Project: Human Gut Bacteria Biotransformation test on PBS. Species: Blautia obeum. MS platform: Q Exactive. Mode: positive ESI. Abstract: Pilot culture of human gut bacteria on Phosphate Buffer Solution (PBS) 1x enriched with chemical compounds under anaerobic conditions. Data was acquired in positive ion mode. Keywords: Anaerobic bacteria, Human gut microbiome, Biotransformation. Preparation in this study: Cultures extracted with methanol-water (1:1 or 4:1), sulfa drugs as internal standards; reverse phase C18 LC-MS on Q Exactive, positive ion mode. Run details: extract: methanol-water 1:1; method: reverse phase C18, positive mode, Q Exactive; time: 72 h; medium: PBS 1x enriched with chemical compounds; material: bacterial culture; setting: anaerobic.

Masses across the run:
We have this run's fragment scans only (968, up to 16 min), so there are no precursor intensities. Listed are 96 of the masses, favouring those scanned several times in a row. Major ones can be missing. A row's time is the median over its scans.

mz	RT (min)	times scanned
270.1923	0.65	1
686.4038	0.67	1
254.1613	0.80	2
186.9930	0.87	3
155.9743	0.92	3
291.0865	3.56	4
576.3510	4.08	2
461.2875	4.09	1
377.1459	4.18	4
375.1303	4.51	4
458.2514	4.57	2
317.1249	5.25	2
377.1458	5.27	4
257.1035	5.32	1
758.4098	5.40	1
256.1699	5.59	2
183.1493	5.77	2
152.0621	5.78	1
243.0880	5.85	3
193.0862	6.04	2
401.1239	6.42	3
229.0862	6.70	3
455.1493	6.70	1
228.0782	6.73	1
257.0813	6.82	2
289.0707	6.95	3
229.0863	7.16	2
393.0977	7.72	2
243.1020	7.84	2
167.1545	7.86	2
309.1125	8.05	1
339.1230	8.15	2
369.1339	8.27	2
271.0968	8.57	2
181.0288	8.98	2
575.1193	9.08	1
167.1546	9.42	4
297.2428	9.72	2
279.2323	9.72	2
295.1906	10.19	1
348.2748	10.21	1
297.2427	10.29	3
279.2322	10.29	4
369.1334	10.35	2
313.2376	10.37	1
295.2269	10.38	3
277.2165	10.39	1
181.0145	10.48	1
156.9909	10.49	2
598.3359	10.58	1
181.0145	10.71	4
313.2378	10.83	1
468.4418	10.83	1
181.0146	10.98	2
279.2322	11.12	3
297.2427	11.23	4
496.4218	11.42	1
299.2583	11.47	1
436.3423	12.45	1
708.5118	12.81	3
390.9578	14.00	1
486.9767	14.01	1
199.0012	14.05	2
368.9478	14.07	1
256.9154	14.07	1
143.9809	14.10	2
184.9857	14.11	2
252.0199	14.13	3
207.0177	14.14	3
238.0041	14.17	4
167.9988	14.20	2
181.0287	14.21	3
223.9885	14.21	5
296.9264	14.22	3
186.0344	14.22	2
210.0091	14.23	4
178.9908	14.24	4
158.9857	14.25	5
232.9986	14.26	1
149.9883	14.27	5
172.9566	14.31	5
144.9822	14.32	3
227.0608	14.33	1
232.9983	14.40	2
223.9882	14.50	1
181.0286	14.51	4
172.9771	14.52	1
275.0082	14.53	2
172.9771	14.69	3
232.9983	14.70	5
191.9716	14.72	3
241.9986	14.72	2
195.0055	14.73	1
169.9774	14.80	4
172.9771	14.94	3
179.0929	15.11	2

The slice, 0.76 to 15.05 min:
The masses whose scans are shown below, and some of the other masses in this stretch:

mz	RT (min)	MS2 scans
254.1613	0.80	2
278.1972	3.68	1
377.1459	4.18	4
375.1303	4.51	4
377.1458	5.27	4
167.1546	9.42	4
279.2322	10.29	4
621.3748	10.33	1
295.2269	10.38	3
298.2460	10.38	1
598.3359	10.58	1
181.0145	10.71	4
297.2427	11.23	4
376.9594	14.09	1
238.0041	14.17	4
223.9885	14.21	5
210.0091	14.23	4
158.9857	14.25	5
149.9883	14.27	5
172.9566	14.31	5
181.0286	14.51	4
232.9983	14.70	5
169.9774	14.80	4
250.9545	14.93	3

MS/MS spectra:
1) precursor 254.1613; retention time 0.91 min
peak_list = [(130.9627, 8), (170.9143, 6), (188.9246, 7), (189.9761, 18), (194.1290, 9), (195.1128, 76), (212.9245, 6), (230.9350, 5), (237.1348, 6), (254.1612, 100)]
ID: Fragment formulas: 237.1348 C11H17N4O2+, 195.1128 C10H15N2O2+, 194.1290 C10H16N3O+. Tentatively Verpacamide A, NC(N)=NCCCC1NC(=O)C2CCCN2C1=O or a related isomer (C11H19N5O2, [M+H]+). Likely class: Carboxylic acids and derivatives.

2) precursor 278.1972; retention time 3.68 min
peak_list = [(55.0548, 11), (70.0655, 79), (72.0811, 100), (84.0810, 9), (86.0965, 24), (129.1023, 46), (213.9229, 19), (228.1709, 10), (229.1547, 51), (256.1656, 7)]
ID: No confident match or formula.

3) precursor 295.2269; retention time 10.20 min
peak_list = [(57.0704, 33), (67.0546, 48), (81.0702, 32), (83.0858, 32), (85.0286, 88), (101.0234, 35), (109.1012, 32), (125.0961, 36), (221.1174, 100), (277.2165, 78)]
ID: Precursor loses H2O to 277.2165. The ion is C18H31O3+. A better scan would help confirm this.

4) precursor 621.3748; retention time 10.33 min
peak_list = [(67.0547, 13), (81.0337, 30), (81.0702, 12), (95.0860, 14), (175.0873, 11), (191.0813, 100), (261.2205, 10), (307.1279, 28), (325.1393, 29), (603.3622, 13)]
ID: Fragment formulas: 191.0813 C10H11N2O2+, 81.0337 C5H5O+. Ion C33H53N2O9+, likely [M+H]+ of C33H52N2O9; structure open.

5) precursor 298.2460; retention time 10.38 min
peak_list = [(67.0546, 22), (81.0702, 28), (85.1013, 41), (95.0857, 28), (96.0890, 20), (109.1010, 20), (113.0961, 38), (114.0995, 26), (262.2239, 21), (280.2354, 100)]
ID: Precursor loses H2O to 280.2354, 2 H2O to 262.2239. The ion is C18H33O3+. The selected precursor is its M+1 isotope peak.

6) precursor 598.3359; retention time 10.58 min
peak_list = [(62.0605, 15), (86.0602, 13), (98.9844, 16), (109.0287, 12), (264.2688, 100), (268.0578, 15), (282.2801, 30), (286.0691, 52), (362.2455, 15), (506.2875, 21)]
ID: Ranked ion formulas (unconfirmed): C27H53NO11P+, score 0.62; C32H49NNaO8+, score 0.31. Top candidate: [M+H]+ of C27H52NO11P. If C27H53NO11P+: fragment formulas: 506.2875 C24H45NO8P+, 362.2455 C18H37NO4P+, 286.0691 C8H17NO8P+, 282.2801 C18H36NO+, 264.2688 C18H34N+, 98.9844 H4O4P+.

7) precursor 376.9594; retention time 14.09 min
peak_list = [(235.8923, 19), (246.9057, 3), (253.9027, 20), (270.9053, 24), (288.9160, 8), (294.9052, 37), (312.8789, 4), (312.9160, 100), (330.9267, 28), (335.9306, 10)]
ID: Reads as inorganic or metal-containing ion.

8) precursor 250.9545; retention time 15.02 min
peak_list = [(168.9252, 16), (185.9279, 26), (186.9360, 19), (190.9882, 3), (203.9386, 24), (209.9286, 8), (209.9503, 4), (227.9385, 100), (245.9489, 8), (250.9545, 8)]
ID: Reads as inorganic or metal-containing ion.

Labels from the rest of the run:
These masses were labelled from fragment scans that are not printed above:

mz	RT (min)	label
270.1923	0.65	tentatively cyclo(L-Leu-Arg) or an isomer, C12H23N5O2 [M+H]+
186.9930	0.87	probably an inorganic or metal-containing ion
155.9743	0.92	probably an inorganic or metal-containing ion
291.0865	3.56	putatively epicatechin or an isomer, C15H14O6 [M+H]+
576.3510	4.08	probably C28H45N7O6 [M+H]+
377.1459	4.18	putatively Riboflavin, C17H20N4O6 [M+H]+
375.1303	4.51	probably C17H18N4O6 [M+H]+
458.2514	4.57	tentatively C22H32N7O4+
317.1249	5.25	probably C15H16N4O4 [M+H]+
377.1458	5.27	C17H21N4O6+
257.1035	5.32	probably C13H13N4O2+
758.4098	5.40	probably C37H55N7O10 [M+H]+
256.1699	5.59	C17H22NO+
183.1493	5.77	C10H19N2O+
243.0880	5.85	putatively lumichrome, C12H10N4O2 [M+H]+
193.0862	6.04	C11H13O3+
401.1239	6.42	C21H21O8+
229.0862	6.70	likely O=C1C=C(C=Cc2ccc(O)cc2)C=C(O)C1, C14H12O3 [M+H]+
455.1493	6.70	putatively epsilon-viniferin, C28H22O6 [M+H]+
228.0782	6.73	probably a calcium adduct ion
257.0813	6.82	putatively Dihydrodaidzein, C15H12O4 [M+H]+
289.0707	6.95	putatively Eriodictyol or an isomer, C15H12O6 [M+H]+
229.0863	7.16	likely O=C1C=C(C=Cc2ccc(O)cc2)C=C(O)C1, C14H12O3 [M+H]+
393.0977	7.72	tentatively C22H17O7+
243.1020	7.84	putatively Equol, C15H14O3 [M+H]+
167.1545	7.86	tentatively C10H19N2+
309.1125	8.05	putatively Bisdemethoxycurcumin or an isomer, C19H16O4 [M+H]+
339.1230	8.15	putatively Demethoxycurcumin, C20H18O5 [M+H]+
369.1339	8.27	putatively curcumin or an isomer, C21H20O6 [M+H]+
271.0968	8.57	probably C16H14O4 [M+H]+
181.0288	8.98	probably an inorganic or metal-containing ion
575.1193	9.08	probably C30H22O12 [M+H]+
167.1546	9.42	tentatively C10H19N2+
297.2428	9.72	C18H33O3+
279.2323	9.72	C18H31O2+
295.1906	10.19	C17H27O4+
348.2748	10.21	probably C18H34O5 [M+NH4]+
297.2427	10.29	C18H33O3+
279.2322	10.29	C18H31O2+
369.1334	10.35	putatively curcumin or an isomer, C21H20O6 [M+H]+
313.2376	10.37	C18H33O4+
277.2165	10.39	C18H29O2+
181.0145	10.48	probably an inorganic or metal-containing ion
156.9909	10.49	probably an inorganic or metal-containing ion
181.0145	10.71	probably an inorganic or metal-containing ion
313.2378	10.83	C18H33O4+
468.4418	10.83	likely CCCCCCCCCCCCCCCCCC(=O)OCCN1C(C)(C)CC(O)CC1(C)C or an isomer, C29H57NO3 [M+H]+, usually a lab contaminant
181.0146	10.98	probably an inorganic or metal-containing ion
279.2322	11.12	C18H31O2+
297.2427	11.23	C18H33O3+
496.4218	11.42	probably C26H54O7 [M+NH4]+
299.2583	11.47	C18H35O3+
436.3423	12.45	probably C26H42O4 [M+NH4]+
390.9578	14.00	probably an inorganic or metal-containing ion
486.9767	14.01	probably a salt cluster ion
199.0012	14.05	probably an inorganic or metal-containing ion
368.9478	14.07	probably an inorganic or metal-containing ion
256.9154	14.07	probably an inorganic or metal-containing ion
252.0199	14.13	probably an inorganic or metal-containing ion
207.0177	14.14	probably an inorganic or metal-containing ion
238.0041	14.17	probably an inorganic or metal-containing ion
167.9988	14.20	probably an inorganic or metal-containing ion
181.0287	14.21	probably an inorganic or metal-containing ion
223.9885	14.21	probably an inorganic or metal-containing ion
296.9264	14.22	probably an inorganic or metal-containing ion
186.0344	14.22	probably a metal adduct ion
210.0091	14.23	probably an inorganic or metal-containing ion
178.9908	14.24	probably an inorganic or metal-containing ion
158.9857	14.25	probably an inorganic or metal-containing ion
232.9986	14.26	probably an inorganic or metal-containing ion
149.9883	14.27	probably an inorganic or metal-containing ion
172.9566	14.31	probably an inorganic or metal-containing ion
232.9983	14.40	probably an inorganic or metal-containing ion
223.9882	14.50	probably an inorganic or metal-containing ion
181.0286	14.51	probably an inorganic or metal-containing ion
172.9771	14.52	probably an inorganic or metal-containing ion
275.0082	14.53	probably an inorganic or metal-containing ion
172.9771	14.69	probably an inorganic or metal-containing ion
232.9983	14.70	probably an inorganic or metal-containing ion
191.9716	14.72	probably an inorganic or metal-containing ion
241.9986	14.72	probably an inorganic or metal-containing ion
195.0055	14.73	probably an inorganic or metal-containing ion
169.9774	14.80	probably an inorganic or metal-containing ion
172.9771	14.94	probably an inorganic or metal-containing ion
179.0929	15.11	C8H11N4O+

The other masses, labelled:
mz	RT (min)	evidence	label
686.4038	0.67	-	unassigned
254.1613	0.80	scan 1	tentatively Verpacamide A or an isomer, C11H19N5O2 [M+H]+
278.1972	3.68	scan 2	unassigned
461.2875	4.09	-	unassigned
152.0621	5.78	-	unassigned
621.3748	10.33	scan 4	probably C33H52N2O9 [M+H]+
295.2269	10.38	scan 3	probably C18H31O3+
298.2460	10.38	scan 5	perhaps an isotope peak of C18H33O3+
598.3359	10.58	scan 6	unassigned
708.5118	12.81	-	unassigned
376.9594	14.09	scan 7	probably an inorganic or metal-containing ion
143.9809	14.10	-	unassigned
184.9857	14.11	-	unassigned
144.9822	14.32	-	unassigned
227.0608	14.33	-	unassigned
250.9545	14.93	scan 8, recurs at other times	probably an inorganic or metal-containing ion (perhaps background, or a peak's tail)